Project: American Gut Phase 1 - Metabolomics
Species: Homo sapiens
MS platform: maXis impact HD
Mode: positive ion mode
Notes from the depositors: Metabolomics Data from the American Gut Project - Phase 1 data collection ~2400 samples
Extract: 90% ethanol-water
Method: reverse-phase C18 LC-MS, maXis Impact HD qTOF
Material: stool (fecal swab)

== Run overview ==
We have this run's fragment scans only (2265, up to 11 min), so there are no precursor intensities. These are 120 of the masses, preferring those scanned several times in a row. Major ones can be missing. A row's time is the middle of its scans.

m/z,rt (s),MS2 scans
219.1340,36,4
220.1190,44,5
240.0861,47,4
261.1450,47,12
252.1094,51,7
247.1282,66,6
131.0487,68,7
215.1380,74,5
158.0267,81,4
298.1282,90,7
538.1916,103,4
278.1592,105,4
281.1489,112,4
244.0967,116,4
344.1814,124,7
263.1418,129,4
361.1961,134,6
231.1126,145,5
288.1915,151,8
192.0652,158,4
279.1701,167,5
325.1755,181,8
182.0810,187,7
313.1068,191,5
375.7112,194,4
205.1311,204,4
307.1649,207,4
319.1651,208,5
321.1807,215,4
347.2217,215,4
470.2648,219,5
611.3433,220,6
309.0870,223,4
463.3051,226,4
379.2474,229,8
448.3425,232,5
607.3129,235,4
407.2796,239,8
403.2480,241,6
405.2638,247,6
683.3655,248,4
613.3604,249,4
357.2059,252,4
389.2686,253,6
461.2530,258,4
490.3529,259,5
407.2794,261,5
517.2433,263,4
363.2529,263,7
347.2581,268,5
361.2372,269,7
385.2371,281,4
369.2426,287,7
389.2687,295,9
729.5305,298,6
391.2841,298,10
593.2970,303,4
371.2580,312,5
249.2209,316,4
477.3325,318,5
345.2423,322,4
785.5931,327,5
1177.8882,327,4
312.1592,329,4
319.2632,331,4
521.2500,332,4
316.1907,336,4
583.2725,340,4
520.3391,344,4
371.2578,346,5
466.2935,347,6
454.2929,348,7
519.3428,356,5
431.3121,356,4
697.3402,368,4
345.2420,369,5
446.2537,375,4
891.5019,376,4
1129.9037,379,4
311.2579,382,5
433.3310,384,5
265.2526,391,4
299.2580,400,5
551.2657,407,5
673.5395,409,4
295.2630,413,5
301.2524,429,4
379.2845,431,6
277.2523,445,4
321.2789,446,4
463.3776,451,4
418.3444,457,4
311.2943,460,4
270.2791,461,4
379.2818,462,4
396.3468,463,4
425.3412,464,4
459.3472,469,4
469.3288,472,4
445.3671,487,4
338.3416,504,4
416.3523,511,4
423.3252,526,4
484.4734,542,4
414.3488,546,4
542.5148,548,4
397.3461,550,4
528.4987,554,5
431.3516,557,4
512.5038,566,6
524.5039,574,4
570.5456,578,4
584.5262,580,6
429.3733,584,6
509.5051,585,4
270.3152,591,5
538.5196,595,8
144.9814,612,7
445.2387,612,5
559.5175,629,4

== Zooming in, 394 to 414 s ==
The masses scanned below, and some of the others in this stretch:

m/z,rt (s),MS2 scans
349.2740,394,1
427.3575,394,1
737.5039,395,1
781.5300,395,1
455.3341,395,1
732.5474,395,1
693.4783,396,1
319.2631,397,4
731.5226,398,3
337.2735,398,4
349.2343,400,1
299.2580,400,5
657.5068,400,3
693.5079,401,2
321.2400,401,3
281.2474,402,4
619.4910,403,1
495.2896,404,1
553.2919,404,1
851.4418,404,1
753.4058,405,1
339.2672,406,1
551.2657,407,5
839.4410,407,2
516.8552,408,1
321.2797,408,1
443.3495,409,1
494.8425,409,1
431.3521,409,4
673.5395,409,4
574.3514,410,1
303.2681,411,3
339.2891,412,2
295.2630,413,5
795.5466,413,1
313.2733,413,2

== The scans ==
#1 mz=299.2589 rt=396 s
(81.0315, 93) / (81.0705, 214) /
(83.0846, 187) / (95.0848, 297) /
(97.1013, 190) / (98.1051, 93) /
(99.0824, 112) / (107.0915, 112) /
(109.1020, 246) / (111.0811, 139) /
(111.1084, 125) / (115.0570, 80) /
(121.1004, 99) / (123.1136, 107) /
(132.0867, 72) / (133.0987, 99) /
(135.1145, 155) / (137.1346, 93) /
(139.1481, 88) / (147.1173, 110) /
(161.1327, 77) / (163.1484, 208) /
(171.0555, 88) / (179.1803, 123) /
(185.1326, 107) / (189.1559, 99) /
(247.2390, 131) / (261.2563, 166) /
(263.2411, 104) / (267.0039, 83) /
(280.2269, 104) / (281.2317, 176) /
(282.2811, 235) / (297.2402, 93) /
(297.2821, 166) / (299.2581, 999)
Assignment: Composition C18H35O3+; not identified further. This scan alone may not settle the call.

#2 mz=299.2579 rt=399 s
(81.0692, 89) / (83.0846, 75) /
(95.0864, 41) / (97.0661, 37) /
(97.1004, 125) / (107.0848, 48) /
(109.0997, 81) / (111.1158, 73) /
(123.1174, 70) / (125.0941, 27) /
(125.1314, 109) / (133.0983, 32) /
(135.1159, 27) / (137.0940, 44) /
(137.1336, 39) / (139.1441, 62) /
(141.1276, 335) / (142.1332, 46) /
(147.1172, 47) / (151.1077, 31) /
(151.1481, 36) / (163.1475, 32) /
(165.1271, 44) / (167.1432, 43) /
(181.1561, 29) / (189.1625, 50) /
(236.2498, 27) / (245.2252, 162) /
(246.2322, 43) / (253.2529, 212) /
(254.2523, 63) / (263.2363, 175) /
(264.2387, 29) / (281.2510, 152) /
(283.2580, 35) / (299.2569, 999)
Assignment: Likely formula C18H34O3 ([M+H]+, ion C18H35O3+). Estimated probability 0.87.
Annotated peaks: m/z 81.0692 C6H9+; m/z 83.0846 C6H11+; m/z 97.1004 C7H13+; m/z 107.0848 C8H11+; m/z 111.1158 C8H15+ loss of C10H20O3; m/z 123.1174 C9H15+ loss of C9H20O3; m/z 125.1314 C9H17+ loss of C9H18O3; m/z 135.1159 C10H15+; m/z 141.1276 C9H17O+ loss of C9H18O2; m/z 147.1172 C11H15+; m/z 151.1481 C11H19+ loss of C7H16O3; m/z 163.1475 C12H19+; m/z 167.1432 C11H19O+ loss of C7H16O2; m/z 245.2252 C18H29+ loss of 3 H2O; m/z 253.2529 C17H33O+ loss of CH2O2; m/z 263.2363 C18H31O+ loss of 2 H2O; m/z 299.2569 C18H35O3+ precursor
Chance of each structure for C18H34O3 [M+H]+: 10-Oxooctadecanoic acid, CCCCCCCCC(=O)CCCCCCCCC(=O)O, p=26%; FA 18:1+1O, CCCCCCCCC1OC1CCCCCCCC(=O)O, p=5%; other, p=69%

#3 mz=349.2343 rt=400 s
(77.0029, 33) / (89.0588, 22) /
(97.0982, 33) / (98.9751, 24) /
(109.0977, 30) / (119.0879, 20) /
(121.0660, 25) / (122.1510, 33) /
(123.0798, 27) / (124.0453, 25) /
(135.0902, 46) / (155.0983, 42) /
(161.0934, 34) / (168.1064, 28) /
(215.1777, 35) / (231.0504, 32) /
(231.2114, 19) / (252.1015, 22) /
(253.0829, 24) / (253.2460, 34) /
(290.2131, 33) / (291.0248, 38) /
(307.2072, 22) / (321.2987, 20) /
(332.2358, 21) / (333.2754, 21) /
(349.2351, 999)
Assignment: Best ion formula, uncertain: C19H34NaO4+. Another ion of the same compound would help confirm this.

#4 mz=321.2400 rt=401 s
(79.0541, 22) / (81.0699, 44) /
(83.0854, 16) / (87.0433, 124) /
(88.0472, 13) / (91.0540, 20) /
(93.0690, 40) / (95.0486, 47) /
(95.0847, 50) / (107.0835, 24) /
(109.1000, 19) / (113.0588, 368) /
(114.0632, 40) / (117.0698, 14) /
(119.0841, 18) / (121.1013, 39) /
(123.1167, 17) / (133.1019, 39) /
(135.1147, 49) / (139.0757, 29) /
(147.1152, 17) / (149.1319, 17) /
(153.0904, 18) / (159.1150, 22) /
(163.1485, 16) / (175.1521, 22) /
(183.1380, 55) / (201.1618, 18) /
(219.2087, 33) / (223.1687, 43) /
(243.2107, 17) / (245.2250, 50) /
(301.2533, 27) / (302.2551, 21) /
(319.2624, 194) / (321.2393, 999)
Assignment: Elutes with scan 2, and together they fit one molecule, C18H34O3, as [M+H]+ there and [M+Na]+ here. The ion is then C18H34NaO3+.
Annotated peaks: m/z 79.0541 C6H7+; m/z 81.0699 C6H9+; m/z 83.0854 C6H11+; m/z 87.0433 C4H7O2+; m/z 91.0540 C7H7+; m/z 93.0690 C7H9+; m/z 95.0486 C6H7O+; m/z 95.0847 C7H11+; m/z 109.1000 C8H13+; m/z 113.0588 C6H9O2+; m/z 121.1013 C9H13+; m/z 123.1167 C9H15+ loss of C9H19NaO3; m/z 133.1019 C10H13+; m/z 139.0757 C8H11O2+; m/z 149.1319 C11H17+; m/z 153.0904 C9H13O2+; m/z 163.1485 C12H19+; m/z 183.1380 C11H19O2+ loss of C7H15NaO; m/z 223.1687 C14H23O2+; m/z 243.2107 C18H27+; m/z 245.2250 C18H29+; m/z 321.2393 C18H34NaO3+ precursor
Chance of each structure for C18H34O3 [M+Na]+: FA 18:1+1O, CCCCCCCCC1OC1CCCCCCCC(=O)O, p=6%; other, p=94%

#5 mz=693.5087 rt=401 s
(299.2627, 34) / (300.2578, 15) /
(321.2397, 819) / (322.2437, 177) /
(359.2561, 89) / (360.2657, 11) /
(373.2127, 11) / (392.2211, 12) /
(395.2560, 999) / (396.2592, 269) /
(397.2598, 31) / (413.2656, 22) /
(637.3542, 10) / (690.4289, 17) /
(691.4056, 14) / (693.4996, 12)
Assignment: Best ion formula, uncertain: C42H70NaO6+. Estimated probability 0.65.
Annotated peaks: m/z 321.2397 C18H34NaO3+; m/z 693.4996 C42H70NaO6+ precursor

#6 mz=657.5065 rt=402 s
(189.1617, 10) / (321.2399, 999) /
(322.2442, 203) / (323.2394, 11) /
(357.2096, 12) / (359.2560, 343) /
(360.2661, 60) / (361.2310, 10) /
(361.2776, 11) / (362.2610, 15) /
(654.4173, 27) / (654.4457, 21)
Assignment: Likely formula C39H70O6 ([M+Na]+, ion C39H70NaO6+). Estimated probability 0.95.
Annotated peaks: m/z 321.2399 C18H34NaO3+

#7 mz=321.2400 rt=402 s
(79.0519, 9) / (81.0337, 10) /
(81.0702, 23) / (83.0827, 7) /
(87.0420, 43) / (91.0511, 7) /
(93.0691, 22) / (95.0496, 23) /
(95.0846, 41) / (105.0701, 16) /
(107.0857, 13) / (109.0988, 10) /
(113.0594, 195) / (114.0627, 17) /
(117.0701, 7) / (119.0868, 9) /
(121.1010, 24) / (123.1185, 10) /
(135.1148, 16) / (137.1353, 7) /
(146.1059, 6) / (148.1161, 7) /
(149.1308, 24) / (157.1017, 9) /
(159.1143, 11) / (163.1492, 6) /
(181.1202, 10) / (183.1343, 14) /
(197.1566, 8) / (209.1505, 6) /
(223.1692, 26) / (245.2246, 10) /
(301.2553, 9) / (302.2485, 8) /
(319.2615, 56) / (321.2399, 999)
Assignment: Elutes with scan 2, and the two masses fit one molecule, C18H34O3, as [M+H]+ there and [M+Na]+ here. So this ion is probably C18H34NaO3+.
Annotated peaks: m/z 81.0337 C5H5O+; m/z 81.0702 C6H9+; m/z 93.0691 C7H9+; m/z 95.0496 C6H7O+; m/z 95.0846 C7H11+; m/z 105.0701 C8H9+; m/z 107.0857 C8H11+; m/z 113.0594 C6H9O2+; m/z 121.1010 C9H13+; m/z 181.1202 C9H18NaO2+ loss of C9H16O; m/z 183.1343 C9H20NaO2+ loss of C9H14O; m/z 223.1692 C14H23O2+; m/z 321.2399 C18H34NaO3+ precursor
Chance of each structure for C18H34O3 [M+Na]+: FA 18:1+1O, CCCCCCCCC1OC1CCCCCCCC(=O)O, p=6%; other, p=94%

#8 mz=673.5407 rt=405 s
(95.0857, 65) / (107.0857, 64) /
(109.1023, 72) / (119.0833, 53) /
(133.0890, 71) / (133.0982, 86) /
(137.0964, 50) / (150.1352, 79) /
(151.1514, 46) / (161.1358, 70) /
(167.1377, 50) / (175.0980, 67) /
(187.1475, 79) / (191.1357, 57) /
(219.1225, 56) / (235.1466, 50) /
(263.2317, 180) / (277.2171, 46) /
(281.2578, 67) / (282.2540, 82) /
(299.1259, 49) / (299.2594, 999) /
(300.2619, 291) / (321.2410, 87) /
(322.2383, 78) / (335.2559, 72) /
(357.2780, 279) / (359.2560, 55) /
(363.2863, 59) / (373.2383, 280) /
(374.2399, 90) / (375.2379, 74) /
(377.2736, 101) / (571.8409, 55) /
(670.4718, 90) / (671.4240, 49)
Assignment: Small ions: 137.0964 C9H13O+, 107.0857 C8H11+, 95.0857 C7H11+. No confident formula. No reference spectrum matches.

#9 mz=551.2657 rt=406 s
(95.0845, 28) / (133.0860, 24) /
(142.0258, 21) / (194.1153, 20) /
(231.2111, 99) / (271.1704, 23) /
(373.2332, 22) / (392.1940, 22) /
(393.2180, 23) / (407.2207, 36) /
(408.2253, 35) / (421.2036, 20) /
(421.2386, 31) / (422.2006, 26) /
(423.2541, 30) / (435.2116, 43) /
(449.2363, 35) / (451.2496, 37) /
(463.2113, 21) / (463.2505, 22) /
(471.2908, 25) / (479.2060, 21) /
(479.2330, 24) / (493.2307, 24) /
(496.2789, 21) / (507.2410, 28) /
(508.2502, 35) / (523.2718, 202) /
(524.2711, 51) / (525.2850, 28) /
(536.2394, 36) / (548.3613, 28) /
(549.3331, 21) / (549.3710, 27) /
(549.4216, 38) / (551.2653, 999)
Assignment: Mass differences fit CO to 523.2718. Small ions: 133.0860 C6H13O3+. No confident formula. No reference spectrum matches.

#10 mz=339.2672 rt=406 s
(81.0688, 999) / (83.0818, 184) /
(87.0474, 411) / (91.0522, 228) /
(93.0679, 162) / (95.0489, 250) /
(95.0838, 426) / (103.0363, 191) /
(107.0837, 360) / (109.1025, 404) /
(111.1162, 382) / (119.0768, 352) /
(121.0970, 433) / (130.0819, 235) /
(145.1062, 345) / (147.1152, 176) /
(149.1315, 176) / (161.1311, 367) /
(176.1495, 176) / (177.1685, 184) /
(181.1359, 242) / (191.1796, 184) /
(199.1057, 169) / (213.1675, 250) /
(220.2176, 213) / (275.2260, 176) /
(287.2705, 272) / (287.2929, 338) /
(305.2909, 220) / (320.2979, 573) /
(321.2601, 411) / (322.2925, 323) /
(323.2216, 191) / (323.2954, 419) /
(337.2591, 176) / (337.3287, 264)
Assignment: Best ion formula, uncertain: C24H35O+. Another ion of the same compound would help confirm this.

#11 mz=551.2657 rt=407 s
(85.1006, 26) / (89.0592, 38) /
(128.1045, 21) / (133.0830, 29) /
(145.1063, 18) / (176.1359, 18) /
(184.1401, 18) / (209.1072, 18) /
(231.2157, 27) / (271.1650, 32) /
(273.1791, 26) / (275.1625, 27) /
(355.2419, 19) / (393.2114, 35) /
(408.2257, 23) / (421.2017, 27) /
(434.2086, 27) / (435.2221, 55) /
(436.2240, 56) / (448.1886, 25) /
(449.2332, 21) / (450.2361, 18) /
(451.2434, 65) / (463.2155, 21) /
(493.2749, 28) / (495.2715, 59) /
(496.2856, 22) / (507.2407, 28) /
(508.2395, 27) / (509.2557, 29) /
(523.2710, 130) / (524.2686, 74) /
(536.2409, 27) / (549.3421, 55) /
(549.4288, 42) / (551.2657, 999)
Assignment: Mass differences fit CO to 523.2710, C2H2O to 509.2557. Small ions: 89.0592 C4H9O2+, 85.1006 C6H13+. No confident formula. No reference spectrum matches.

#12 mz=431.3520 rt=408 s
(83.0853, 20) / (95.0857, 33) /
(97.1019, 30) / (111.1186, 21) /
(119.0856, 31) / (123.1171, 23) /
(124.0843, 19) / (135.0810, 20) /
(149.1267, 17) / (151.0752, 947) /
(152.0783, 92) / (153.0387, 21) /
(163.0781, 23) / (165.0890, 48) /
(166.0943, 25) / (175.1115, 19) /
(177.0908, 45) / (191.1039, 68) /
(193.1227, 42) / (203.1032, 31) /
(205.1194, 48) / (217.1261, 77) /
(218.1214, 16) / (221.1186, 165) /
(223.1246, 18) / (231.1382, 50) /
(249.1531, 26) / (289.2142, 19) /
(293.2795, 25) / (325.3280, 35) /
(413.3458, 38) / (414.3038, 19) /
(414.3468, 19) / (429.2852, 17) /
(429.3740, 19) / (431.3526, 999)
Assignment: Composition C28H47O3+; not identified further. This scan alone may not settle the call. Estimated probability 0.91.
Annotated peaks: m/z 151.0752 C9H11O2+; m/z 177.0908 C11H13O2+; m/z 193.1227 C12H17O2+; m/z 231.1382 C15H19O2+; m/z 431.3526 C28H47O3+ precursor

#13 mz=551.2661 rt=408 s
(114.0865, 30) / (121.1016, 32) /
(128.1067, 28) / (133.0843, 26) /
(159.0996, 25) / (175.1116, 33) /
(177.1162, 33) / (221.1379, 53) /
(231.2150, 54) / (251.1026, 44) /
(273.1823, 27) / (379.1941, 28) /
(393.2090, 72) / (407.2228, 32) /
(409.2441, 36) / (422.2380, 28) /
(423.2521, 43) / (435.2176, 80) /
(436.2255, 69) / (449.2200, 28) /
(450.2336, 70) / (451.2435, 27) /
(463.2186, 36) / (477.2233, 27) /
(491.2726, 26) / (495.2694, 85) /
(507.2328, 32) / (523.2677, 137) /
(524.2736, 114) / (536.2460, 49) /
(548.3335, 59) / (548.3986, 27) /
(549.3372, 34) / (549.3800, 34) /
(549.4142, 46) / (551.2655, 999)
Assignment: Small ions: 128.1067 C7H14NO+, 121.1016 C9H13+. No confident formula. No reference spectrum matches.

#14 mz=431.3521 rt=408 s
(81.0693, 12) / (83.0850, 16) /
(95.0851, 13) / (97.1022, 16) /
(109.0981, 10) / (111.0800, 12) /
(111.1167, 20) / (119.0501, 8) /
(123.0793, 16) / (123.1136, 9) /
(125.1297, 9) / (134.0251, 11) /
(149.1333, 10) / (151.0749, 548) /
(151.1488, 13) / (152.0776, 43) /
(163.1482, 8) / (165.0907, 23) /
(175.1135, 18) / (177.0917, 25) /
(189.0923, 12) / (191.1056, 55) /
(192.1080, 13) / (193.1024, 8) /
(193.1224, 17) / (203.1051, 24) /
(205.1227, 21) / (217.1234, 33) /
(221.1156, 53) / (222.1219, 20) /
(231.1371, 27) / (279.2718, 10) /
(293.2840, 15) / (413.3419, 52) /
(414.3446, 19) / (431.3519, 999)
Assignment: Likely formula C28H46O3 ([M+H]+, ion C28H47O3+). Estimated probability 0.85.
Annotated peaks: m/z 151.0749 C9H11O2+; m/z 165.0907 C10H13O2+; m/z 191.1056 C12H15O2+; m/z 231.1371 C15H19O2+; m/z 413.3419 C28H45O2+ loss of H2O; m/z 431.3519 C28H47O3+ precursor
Chance of each structure for C28H46O3 [M+H]+: Cc1c(O)cc2c(c1C)OC(C)(C(=O)CCC(C)CCCC(C)CCCC(C)C)CC2 (in silico), p=8%; Cc1c(O)cc2c(c1C)OC(C)(CCCC(C)CCCC(C)CCCC(C)C)CC2=O, p=4%; other, p=88%

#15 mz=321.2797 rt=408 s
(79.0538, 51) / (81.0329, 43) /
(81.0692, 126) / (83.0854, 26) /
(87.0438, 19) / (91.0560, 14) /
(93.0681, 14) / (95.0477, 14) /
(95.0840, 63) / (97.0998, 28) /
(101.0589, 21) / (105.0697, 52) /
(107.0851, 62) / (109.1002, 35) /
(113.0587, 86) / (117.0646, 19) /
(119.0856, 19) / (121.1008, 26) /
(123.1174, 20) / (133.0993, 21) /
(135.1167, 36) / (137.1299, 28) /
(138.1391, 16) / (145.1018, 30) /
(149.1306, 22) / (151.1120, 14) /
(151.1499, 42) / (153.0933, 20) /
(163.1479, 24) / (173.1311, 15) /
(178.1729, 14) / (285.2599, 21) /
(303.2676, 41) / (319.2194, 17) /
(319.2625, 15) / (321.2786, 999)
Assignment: Tentatively the lipid FA 21:3 (C21H36O2, [M+H]+). Estimated probability 0.56.
Annotated peaks: m/z 79.0538 C6H7+; m/z 81.0329 C5H5O+; m/z 81.0692 C6H9+; m/z 83.0854 C6H11+; m/z 87.0438 C4H7O2+; m/z 101.0589 C5H9O2+; m/z 105.0697 C8H9+; m/z 107.0851 C8H11+; m/z 109.1002 C8H13+; m/z 113.0587 C6H9O2+; m/z 119.0856 C9H11+; m/z 121.1008 C9H13+; m/z 123.1174 C9H15+ loss of C12H22O2; m/z 135.1167 C10H15+ loss of C11H22O2; m/z 145.1018 C11H13+; m/z 151.1120 C10H15O+ loss of C11H22O; m/z 163.1479 C12H19+ loss of C9H18O2; m/z 173.1311 C13H17+; m/z 303.2676 C21H35O+ loss of H2O; m/z 321.2786 C21H37O2+ precursor

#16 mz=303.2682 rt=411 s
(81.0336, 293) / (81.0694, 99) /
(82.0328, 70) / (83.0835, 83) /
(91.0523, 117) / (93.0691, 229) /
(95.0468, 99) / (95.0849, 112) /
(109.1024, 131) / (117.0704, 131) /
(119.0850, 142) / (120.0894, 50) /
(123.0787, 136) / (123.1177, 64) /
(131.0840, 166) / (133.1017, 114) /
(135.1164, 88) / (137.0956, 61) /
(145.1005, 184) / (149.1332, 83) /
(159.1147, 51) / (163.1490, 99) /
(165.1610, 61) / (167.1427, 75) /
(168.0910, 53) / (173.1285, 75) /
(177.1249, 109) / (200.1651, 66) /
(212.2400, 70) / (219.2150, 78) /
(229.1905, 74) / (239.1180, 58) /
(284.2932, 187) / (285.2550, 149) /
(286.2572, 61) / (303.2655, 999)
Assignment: Comes out with scan 15, and the two masses fit one molecule, C21H36O2, as [M+H]+ there and [M+H-H2O]+ here. Going by this scan only: Small ions: 167.1427 C11H19O+, 145.1005 C11H13+, 137.0956 C9H13O+, 135.1164 C10H15+, 119.0850 C9H11+, 117.0704 C9H9+, 95.0849 C7H11+, 93.0691 C7H9+, 81.0694 C6H9+, 81.0336 C5H5O+. No confident formula. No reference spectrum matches.

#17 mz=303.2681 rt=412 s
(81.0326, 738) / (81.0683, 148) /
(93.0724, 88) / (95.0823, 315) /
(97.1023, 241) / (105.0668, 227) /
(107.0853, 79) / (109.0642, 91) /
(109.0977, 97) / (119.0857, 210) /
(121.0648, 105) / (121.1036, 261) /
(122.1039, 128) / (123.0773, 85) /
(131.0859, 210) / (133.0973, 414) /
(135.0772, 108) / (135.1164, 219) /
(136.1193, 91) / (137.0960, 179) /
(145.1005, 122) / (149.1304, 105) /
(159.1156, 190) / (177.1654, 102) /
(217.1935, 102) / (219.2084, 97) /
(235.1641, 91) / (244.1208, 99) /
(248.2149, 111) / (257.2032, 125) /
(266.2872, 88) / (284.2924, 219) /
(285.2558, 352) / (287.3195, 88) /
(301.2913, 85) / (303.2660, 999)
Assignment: Comes out with scan 15, and together they fit one molecule, C21H36O2, as [M+H]+ there and [M+H-H2O]+ here. The ion is then C21H35O+.

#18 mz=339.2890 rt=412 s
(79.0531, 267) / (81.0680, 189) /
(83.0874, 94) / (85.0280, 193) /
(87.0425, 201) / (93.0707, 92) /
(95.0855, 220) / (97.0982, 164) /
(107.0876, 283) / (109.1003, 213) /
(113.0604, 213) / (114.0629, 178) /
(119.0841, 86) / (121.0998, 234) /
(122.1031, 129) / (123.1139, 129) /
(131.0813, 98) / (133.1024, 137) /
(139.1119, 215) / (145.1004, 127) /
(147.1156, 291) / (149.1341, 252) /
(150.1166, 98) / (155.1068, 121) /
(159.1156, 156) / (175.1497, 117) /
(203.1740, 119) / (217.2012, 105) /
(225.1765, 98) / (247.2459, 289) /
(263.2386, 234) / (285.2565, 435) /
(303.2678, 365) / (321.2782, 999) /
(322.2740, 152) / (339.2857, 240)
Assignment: Composition C21H39O3+; not identified further. Estimated probability 0.99.
Annotated peaks: m/z 79.0531 C6H7+; m/z 85.0280 C4H5O2+; m/z 95.0855 C7H11+; m/z 109.1003 C8H13+; m/z 113.0604 C6H9O2+; m/z 139.1119 C9H15O+; m/z 145.1004 C11H13+; m/z 147.1156 C11H15+; m/z 155.1068 C9H15O2+ loss of C12H24O; m/z 159.1156 C12H15+; m/z 285.2565 C21H33+ loss of 3 H2O; m/z 303.2678 C21H35O+ loss of 2 H2O; m/z 321.2782 C21H37O2+ loss of H2O; m/z 339.2857 C21H39O3+ precursor

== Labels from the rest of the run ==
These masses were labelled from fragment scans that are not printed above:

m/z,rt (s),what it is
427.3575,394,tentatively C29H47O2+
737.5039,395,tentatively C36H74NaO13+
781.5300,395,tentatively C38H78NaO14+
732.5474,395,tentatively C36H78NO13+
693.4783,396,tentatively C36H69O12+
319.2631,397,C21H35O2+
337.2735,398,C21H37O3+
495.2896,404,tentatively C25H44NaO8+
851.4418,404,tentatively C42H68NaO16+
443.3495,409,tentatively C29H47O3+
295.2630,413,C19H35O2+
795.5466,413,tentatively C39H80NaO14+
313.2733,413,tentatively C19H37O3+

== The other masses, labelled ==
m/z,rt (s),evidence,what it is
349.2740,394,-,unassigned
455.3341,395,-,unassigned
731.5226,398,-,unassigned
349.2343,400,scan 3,tentatively C19H34NaO4+
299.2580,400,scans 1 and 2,probably C18H34O3 [M+H]+
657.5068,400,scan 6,probably C39H70O6 [M+Na]+
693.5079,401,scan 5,tentatively C42H70NaO6+
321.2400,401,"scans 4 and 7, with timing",probably [M+Na]+ of the molecule that gives 299.2580 (C18H34O3)
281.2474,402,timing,probably [M+H-H2O]+ of the molecule that gives 299.2580 (C18H34O3)
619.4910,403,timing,probably [2M+Na]+ of the molecule that gives 299.2580 (C18H34O3)
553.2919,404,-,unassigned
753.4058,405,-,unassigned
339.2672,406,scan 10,tentatively C24H35O+
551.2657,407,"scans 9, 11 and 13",unassigned
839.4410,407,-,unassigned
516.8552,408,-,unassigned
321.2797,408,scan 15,"tentatively FA 21:3, C21H36O2 [M+H]+"
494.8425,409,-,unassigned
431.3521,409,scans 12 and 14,probably C28H46O3 [M+H]+
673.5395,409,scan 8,unassigned
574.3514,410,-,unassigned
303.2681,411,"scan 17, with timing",probably [M+H-H2O]+ of the molecule that gives 321.2797 (tentatively FA 21:3)
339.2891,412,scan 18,C21H39O3+

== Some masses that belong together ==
- At 400 s, 4 masses probably come from one molecule, C18H34O3: 299.2580 [M+H]+, 321.2400 [M+Na]+, 281.2474 [M+H-H2O]+ and 619.4910 [2M+Na]+.
- At 408 s, 2 masses probably come from one molecule, tentatively FA 21:3 (C21H36O2): 321.2797 [M+H]+ and 303.2681 [M+H-H2O]+.